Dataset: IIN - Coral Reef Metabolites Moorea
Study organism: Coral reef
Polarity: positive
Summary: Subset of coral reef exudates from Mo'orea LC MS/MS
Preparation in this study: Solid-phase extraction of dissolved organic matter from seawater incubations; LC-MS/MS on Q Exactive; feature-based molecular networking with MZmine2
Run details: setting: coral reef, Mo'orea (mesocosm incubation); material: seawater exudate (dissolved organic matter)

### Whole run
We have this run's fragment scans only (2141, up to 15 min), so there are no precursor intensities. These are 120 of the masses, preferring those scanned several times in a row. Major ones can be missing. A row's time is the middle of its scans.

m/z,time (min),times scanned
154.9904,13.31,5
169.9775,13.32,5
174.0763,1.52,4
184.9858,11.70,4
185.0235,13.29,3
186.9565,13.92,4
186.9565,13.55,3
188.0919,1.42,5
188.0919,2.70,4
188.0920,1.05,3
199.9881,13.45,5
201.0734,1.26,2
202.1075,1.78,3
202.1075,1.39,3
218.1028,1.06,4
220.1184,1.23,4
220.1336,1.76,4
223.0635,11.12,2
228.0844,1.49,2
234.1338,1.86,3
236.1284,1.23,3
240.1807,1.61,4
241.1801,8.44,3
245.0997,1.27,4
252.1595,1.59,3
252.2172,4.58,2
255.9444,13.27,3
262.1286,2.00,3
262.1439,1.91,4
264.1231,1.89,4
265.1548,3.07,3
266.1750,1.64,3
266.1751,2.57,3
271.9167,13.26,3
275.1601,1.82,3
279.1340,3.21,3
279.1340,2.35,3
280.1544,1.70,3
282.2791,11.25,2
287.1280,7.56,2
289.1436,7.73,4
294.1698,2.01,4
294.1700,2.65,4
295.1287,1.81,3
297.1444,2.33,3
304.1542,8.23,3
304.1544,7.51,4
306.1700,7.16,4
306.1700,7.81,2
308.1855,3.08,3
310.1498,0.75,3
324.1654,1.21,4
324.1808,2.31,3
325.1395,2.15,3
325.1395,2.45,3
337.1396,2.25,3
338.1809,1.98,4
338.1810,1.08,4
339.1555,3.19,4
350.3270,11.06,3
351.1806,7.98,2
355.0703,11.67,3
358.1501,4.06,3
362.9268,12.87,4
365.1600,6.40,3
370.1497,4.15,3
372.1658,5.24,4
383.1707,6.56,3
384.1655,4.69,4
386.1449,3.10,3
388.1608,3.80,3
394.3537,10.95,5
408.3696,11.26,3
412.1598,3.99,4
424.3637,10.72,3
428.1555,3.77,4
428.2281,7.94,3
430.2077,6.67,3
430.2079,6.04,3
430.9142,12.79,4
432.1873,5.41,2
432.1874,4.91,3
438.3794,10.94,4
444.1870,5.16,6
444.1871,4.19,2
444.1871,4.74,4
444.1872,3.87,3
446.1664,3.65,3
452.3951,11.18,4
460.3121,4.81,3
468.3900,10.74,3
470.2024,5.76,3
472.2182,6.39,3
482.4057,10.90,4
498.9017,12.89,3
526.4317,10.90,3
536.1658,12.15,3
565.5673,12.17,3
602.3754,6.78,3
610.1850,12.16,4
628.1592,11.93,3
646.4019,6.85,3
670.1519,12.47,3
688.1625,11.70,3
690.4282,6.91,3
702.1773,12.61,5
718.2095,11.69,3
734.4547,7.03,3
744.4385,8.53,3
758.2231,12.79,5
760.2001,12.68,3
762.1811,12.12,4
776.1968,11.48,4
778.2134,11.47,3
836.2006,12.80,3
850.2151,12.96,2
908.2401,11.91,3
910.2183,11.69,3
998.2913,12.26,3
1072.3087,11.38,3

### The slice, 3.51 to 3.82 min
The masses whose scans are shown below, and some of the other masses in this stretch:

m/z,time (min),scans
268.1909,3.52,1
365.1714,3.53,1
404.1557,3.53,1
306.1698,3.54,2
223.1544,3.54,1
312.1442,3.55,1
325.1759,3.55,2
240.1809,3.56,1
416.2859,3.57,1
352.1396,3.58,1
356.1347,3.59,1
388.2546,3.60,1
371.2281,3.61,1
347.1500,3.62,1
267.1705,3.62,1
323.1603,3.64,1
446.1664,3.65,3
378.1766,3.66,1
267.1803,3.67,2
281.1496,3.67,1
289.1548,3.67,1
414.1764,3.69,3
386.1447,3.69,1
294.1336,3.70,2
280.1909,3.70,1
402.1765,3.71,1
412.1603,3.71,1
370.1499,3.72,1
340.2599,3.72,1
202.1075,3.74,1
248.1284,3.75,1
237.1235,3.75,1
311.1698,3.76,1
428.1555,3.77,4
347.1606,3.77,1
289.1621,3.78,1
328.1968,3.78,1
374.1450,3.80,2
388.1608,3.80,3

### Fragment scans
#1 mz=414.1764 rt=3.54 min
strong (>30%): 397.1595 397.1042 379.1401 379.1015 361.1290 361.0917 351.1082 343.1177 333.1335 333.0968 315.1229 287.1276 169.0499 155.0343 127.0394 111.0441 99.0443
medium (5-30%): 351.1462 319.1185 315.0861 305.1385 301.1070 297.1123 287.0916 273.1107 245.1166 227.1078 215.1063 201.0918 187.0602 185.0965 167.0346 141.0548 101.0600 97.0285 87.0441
Neutral losses: H2O + NH3 to 379.1401. Low-mass fragments fit 169.0499 C8H9O4+, 155.0343 C7H7O4+, 141.0548 C7H9O3+, 127.0394 C6H7O3+, 111.0441 C6H7O2+, 101.0600 C5H9O2+, 99.0443 C5H7O2+, 97.0285 C5H5O2+, 87.0441 C4H7O2+.

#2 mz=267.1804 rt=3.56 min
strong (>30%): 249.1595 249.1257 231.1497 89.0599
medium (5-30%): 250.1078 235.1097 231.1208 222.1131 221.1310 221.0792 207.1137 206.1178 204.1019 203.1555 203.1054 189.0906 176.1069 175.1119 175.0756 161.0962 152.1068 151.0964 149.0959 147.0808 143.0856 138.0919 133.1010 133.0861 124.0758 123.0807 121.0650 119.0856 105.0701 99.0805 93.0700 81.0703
Likely formula C12H26O6 ([M+H]+, ion C12H27O6+).

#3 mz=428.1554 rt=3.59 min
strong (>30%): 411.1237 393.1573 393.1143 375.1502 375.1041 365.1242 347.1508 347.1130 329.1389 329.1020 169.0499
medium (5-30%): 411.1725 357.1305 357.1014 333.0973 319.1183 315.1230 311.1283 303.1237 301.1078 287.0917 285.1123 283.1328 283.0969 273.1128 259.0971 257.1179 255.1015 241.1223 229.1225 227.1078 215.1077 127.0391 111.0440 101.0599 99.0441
Likely formula C19H22O10 ([M+NH4]+, ion C19H26NO10+). Estimated probability 0.87.
Annotated peaks:
99.0441 = C5H7O2+
101.0599 = C5H9O2+
111.0440 = C6H7O2+
127.0391 = C6H7O3+
169.0499 = C8H9O4+
215.1077 = C14H15O2+
227.1078 = C15H15O2+
229.1225 = C15H17O2+
241.1223 = C16H17O2+
255.1015 = C16H15O3+
257.1179 = C16H17O3+
259.0971 = C15H15O4+
273.1128 = C16H17O4+
283.0969 = C17H15O4+
283.1328 = C18H19O3+
285.1123 = C17H17O4+
287.0917 = C16H15O5+
301.1078 = C17H17O5+
303.1237 = C17H19O5+
315.1230 = C18H19O5+
319.1183 = C17H19O6+
329.1020 = C18H17O6+
333.0973 = C17H17O7+
347.1130 = C18H19O7+
365.1242 = C18H21O8+ (CH5NO2 lost)

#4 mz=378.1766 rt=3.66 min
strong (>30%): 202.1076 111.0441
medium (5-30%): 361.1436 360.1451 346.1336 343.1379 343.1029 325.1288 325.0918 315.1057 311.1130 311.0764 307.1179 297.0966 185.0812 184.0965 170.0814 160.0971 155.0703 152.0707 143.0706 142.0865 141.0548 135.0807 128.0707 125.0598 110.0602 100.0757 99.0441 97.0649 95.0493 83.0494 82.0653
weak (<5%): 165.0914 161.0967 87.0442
Tentative composition C16H28NO9+. Estimated probability 0.75.
Annotated peaks:
82.0653 = C5H8N+
83.0494 = C5H7O+
87.0442 = C4H7O2+
95.0493 = C6H7O+
97.0649 = C6H9O+
99.0441 = C5H7O2+
100.0757 = C5H10NO+
110.0602 = C6H8NO+
111.0441 = C6H7O2+
125.0598 = C7H9O2+
128.0707 = C6H10NO2+
135.0807 = C9H11O+
141.0548 = C7H9O3+
142.0865 = C7H12NO2+
143.0706 = C7H11O3+
152.0707 = C8H10NO2+
155.0703 = C8H11O3+
160.0971 = C7H14NO3+
161.0967 = C11H13O+
165.0914 = C10H13O2+
170.0814 = C8H12NO3+
184.0965 = C9H14NO3+
185.0812 = C9H13O4+
202.1076 = C9H16NO4+
297.0966 = C14H17O7+
307.1179 = C16H19O6+
311.1130 = C15H19O7+
325.1288 = C16H21O7+ (2 H2O + NH3 lost)
343.1379 = C16H23O8+ (H2O + NH3 lost)

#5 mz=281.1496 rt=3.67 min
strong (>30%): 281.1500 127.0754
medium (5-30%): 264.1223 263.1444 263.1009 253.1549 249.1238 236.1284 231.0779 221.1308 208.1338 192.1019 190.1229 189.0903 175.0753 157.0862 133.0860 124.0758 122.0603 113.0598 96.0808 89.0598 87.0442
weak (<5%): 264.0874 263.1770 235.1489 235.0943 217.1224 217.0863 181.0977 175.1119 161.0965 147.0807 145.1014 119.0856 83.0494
Tentative composition C14H21N2O4+. This scan alone may not settle the call. Estimated probability 0.89.
Annotated peaks:
83.0494 = C5H7O+
87.0442 = C4H7O2+
96.0808 = C6H10N+
113.0598 = C6H9O2+
119.0856 = C9H11+
122.0603 = C7H8NO+
124.0758 = C7H10NO+
127.0754 = C7H11O2+
145.1014 = C11H13+
147.0807 = C10H11O+
157.0862 = C8H13O3+
161.0965 = C11H13O+
175.0753 = C11H11O2+
175.1119 = C12H15O+
181.0977 = C9H13N2O2+
189.0903 = C12H13O2+ (C2H8N2O2 lost)
190.1229 = C12H16NO+ (C2H5NO3 lost)
192.1019 = C11H14NO2+ (C3H7NO2 lost)
208.1338 = C12H18NO2+ (C2H3NO2 lost)
217.0863 = C13H13O3+
236.1284 = C13H18NO3+ (CH3NO lost)
249.1238 = C13H17N2O3+ (CH4O lost)
253.1549 = C13H21N2O3+ (CO lost)
281.1500 = C14H21N2O4+ (precursor)

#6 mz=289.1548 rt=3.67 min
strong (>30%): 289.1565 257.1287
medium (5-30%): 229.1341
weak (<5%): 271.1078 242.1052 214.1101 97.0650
[M+H]+ of C16H20N2O3; best candidate, uncertain: COC(=O)c1ccc(C)cc1C1=NC(C)(C(C)C)C(=O)N1. Estimated probability 0.62.
Annotated peaks:
229.1341 = C14H17N2O+ (C2H4O2 lost)
257.1287 = C15H17N2O2+ (CH4O lost)
289.1565 = C16H21N2O3+ (precursor)
Ranked candidates for C16H20N2O3 [M+H]+:
COC(=O)c1ccc(C)cc1C1=NC(C)(C(C)C)C(=O)N1 0.62
Imazamethabenz methyl (meta), COC(=O)c1cc(C)ccc1C1=NC(C)(C(C)C)C(=O)N1 0.16
Rollipyrrole, C=CC1=C(C)C(=O)NC1(C=C1NC(=O)C(CC)=C1C)OC 0.06
CCC1=C(C)C(=O)NC1=Cc1[nH]c(C)c(C(=O)OC)c1C 0.04
none of these 0.12

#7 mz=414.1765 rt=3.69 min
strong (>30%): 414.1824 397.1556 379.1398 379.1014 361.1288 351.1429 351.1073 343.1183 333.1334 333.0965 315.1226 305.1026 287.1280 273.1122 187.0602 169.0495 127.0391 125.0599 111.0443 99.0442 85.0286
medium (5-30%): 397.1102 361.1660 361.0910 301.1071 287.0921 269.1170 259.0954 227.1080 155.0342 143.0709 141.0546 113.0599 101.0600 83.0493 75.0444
Neutral losses: H2O + NH3 to 379.1398. Candidate ion formulas, none certain: C19H28NO9+, score 0.77. Top candidate: [M+NH4]+ of C19H24O9. If C19H28NO9+: fragment formulas: 379.1398 C19H23O8+, 361.1288 C19H21O7+, 351.1073 C17H19O8+, 343.1183 C19H19O6+, 333.1334 C18H21O6+, 333.0965 C17H17O7+, 315.1226 C18H19O5+, 305.1026 C16H17O6+, 301.1071 C17H17O5+, 287.1280 C17H19O4+, 287.0921 C16H15O5+, 273.1122 C16H17O4+, 269.1170 C17H17O3+, 187.0602 C8H11O5+, 169.0495 C8H9O4+, 155.0342 C7H7O4+, 143.0709 C7H11O3+, 141.0546 C7H9O3+, 127.0391 C6H7O3+, 125.0599 C7H9O2+, 113.0599 C6H9O2+, 111.0443 C6H7O2+, 101.0600 C5H9O2+, 99.0442 C5H7O2+, 85.0286 C4H5O2+, 83.0493 C5H7O+, 75.0444 C3H7O2+.

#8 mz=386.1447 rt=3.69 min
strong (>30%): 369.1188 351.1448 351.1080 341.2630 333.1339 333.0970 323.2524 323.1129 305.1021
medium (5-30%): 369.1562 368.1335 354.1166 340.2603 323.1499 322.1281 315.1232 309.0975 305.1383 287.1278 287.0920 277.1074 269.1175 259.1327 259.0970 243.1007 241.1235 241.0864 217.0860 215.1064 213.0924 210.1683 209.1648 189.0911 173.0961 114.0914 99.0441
Composition C17H24NO9+; not identified further. Estimated probability 0.95.
Annotated peaks:
99.0441 = C5H7O2+
173.0961 = C12H13O+
189.0911 = C12H13O2+
215.1064 = C14H15O2+
217.0860 = C13H13O3+
241.0864 = C15H13O3+
241.1235 = C16H17O2+
259.0970 = C15H15O4+
259.1327 = C16H19O3+
277.1074 = C15H17O5+
287.0920 = C16H15O5+
305.1021 = C16H17O6+
309.0975 = C15H17O7+ (C2H7NO2 lost)
322.1281 = C16H20NO6+ (CH2O2 + H2O lost)
323.1129 = C16H19O7+ (CH5NO2 lost)
333.0970 = C17H17O7+ (2 H2O + NH3 lost)
351.1080 = C17H19O8+ (H2O + NH3 lost)
368.1335 = C17H22NO8+ (H2O lost)
369.1188 = C17H21O9+ (NH3 lost)

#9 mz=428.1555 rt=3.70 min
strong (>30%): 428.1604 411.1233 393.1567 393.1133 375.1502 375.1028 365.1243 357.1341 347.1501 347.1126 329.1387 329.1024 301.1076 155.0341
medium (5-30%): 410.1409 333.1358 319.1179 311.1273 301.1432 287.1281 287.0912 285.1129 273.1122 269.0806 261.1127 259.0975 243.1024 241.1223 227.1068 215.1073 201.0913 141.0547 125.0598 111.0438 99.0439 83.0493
Likely formula C19H22O10 ([M+NH4]+, ion C19H26NO10+). Estimated probability 0.87.
Annotated peaks:
83.0493 = C5H7O+
99.0439 = C5H7O2+
111.0438 = C6H7O2+
125.0598 = C7H9O2+
141.0547 = C7H9O3+
155.0341 = C7H7O4+
201.0913 = C13H13O2+
215.1073 = C14H15O2+
227.1068 = C15H15O2+
241.1223 = C16H17O2+
243.1024 = C15H15O3+
259.0975 = C15H15O4+
261.1127 = C15H17O4+
269.0806 = C16H13O4+
273.1122 = C16H17O4+
285.1129 = C17H17O4+
287.0912 = C16H15O5+
287.1281 = C17H19O4+
301.1076 = C17H17O5+
301.1432 = C18H21O4+
319.1179 = C17H19O6+
329.1024 = C18H17O6+
347.1126 = C18H19O7+
365.1243 = C18H21O8+ (CH5NO2 lost)
428.1604 = C19H26NO10+ (precursor)

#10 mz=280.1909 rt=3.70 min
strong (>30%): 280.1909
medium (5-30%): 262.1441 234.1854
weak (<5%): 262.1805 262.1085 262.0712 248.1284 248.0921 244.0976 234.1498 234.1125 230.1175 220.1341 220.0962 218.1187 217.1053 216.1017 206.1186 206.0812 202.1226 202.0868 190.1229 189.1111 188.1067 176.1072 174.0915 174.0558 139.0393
Tentative composition C16H26NO3+.

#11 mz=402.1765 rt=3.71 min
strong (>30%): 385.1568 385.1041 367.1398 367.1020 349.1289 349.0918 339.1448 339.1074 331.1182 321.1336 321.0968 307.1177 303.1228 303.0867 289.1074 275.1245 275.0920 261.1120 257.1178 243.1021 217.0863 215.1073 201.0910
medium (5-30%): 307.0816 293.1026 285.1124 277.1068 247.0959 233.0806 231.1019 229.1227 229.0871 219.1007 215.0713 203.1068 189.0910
Neutral losses: H2O + NH3 to 367.1398.

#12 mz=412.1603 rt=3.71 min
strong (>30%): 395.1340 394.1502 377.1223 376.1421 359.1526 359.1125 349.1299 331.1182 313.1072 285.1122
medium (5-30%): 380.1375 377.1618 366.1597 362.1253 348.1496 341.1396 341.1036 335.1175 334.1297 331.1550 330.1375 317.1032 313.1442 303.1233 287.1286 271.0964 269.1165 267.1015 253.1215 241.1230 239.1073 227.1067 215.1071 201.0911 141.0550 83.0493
Neutral losses: NH3 to 395.1340, H2O to 394.1502, H2O + NH3 to 377.1223. Candidate ion formulas, none certain: C19H26NO9+, score 0.87. If C19H26NO9+: fragments: 395.1340 C19H23O9+, 394.1502 C19H24NO8+, 377.1223 C19H21O8+, 359.1125 C19H19O7+, 349.1299 C18H21O7+, 341.1036 C19H17O6+, 334.1297 C17H20NO6+, 331.1182 C18H19O6+, 317.1032 C17H17O6+, 313.1072 C18H17O5+, 303.1233 C17H19O5+, 287.1286 C17H19O4+, 285.1122 C17H17O4+, 271.0964 C16H15O4+, 267.1015 C17H15O3+, 241.1230 C16H17O2+, 239.1073 C16H15O2+, 227.1067 C15H15O2+, 215.1071 C14H15O2+, 201.0911 C13H13O2+, 141.0550 C7H9O3+, 83.0493 C5H7O+.

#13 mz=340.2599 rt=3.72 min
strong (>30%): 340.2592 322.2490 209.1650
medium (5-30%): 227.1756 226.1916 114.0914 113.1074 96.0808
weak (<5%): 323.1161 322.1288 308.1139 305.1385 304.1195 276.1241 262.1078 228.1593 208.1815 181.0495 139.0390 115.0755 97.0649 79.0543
[M+H]+ of C18H33N3O3, probably O=C1CCCCCNC(=O)CCCCCNC(=O)CCCCCN1. Estimated probability 0.75. Likely class: Lactams.
Annotated peaks:
96.0808 = C6H10N+
113.1074 = C6H13N2+
114.0914 = C6H12NO+
209.1650 = C12H21N2O+
226.1916 = C12H24N3O+
227.1756 = C12H23N2O2+
322.2490 = C18H32N3O2+ (H2O lost)
340.2592 = C18H34N3O3+ (precursor)
Ranked candidates for C18H33N3O3 [M+H]+:
O=C1CCCCCNC(=O)CCCCCNC(=O)CCCCCN1 0.75
none of these 0.25

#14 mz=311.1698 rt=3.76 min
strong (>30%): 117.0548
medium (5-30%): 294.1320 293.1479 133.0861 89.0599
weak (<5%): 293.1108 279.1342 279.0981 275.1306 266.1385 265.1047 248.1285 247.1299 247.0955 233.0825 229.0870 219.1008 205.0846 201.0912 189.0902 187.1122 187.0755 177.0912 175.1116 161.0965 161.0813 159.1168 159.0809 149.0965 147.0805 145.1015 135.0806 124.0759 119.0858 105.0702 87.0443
Tentatively COC(=O)COCCOCCOCCOCCOCCO or a related isomer (C13H26O8, [M+H]+). Estimated probability 0.51.
Annotated peaks:
89.0599 = C4H9O2+
117.0548 = C5H9O3+
133.0861 = C6H13O3+
Ranked candidates for C13H26O8 [M+H]+:
COC(=O)COCCOCCOCCOCCOCCO 0.21
none of these 0.79

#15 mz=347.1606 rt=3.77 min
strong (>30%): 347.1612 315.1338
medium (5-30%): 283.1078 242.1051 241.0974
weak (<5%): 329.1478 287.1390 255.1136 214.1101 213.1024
Tentatively COc1cc(-c2nc3c(n2O)C(=O)CC(C)(C)C3)cc(OC)c1OC or a related isomer (C18H22N2O5, [M+H]+). Estimated probability 0.52.
Annotated peaks:
241.0974 = C14H13N2O2+
255.1136 = C15H15N2O2+ (C3H8O3 lost)
283.1078 = C16H15N2O3+
287.1390 = C16H19N2O3+ (C2H4O2 lost)
315.1338 = C17H19N2O4+ (CH4O lost)
347.1612 = C18H23N2O5+ (precursor)

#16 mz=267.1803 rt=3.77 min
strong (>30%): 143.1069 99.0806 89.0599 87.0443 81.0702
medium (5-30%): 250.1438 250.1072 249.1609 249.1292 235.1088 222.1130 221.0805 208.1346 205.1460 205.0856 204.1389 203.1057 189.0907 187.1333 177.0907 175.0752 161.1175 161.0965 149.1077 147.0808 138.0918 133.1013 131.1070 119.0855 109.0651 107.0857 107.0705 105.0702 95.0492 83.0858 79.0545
Low-mass fragments fit 161.1175 C8H17O3+, 149.1077 C9H13N2+, 138.0918 C8H12NO+, 131.1070 C7H15O2+, 107.0705 C4H11O3+, 89.0599 C4H9O2+. Candidate ion formulas, none certain: C12H27O6+, score 0.39.

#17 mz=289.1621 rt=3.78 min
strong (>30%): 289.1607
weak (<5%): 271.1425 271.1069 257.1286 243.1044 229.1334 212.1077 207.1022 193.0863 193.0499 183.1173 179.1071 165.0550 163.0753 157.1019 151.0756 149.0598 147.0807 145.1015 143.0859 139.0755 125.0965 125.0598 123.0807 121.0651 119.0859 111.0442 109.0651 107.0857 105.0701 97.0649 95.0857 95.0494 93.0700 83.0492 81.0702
Low-mass fragments fit 157.1019 C12H13+, 145.1015 C11H13+, 143.0859 C11H11+, 125.0965 C8H13O+, 123.0807 C8H11O+, 121.0651 C8H9O+, 119.0859 C9H11+, 109.0651 C7H9O+, 107.0857 C8H11+, 105.0701 C8H9+, 97.0649 C6H9O+, 95.0857 C7H11+, 95.0494 C6H7O+, 93.0700 C7H9+, 83.0492 C5H7O+, 81.0702 C6H9+.

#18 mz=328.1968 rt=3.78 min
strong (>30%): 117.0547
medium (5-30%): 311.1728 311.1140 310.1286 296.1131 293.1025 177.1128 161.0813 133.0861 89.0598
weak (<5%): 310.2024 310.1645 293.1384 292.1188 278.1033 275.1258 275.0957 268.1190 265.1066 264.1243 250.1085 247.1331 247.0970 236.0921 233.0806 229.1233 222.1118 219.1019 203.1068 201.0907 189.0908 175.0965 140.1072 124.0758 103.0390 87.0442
Elutes with scan 14, and together they fit one molecule, C13H26O8, as [M+H]+ there and [M+NH4]+ here. Tentatively COC(=O)COCCOCCOCCOCCOCCO or a related isomer (C13H26O8, [M+NH4]+). Estimated probability 0.52.
Annotated peaks:
89.0598 = C4H9O2+
117.0547 = C5H9O3+
133.0861 = C6H13O3+
161.0813 = C7H13O4+
177.1128 = C8H17O4+
Ranked candidates for C13H26O8 [M+NH4]+:
COC(=O)COCCOCCOCCOCCOCCO 0.24
none of these 0.76

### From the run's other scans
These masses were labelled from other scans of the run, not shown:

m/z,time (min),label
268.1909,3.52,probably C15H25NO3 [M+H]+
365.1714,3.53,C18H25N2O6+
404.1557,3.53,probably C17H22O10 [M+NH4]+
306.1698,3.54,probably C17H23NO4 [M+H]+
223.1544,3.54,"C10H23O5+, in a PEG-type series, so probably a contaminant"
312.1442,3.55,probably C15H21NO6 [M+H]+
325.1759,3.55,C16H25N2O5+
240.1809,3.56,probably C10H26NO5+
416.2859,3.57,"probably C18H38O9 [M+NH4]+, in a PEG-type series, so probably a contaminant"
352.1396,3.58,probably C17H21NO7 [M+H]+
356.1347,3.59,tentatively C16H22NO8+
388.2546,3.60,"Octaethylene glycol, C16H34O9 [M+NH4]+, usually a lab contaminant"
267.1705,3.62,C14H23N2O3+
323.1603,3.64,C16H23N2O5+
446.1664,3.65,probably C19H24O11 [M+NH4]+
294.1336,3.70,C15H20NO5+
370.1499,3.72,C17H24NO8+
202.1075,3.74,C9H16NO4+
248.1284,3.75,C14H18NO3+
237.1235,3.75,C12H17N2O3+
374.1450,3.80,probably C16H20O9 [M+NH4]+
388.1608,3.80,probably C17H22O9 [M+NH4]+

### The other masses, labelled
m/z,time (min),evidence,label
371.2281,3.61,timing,"probably [M+H]+ of the molecule that gives 388.2546 (Octaethylene glycol), usually a lab contaminant"
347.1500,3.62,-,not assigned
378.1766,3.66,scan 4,tentatively C16H28NO9+
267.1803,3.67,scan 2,"probably C12H26O6 [M+H]+, in a PEG-type series, so probably a contaminant"
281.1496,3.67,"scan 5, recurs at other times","tentatively C14H21N2O4+ (perhaps background, or a peak's tail)"
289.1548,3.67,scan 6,"tentatively COC(=O)c1ccc(C)cc1C1=NC(C)(C(C)C)C(=O)N1, C16H20N2O3 [M+H]+"
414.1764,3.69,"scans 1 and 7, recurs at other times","not assigned (perhaps background, or a peak's tail)"
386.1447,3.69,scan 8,C17H24NO9+
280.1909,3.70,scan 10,tentatively C16H26NO3+
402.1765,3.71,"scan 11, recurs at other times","not assigned (perhaps background, or a peak's tail)"
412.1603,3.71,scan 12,not assigned
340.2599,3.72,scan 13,"likely O=C1CCCCCNC(=O)CCCCCNC(=O)CCCCCN1, C18H33N3O3 [M+H]+, usually a lab contaminant"
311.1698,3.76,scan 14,"tentatively COC(=O)COCCOCCOCCOCCOCCO or an isomer, C13H26O8 [M+H]+, usually a lab contaminant"
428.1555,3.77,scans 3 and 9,probably C19H22O10 [M+NH4]+
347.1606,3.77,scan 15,"tentatively COc1cc(-c2nc3c(n2O)C(=O)CC(C)(C)C3)cc(OC)c1OC or an isomer, C18H22N2O5 [M+H]+"
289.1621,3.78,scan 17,not assigned
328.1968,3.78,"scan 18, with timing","probably [M+NH4]+ of the molecule that gives 311.1698 (tentatively COC(=O)COCCOCCOCCOCCOCCO or an isomer), usually a lab contaminant"

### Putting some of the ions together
- At 3.60 min, 2 masses probably come from one molecule, Octaethylene glycol (C16H34O9), usually a lab contaminant: 388.2546 [M+NH4]+ and 371.2281 [M+H]+.
- At 3.76 min, 2 masses probably come from one molecule, tentatively COC(=O)COCCOCCOCCOCCOCCO or an isomer (C13H26O8), usually a lab contaminant: 311.1698 [M+H]+ and 328.1968 [M+NH4]+.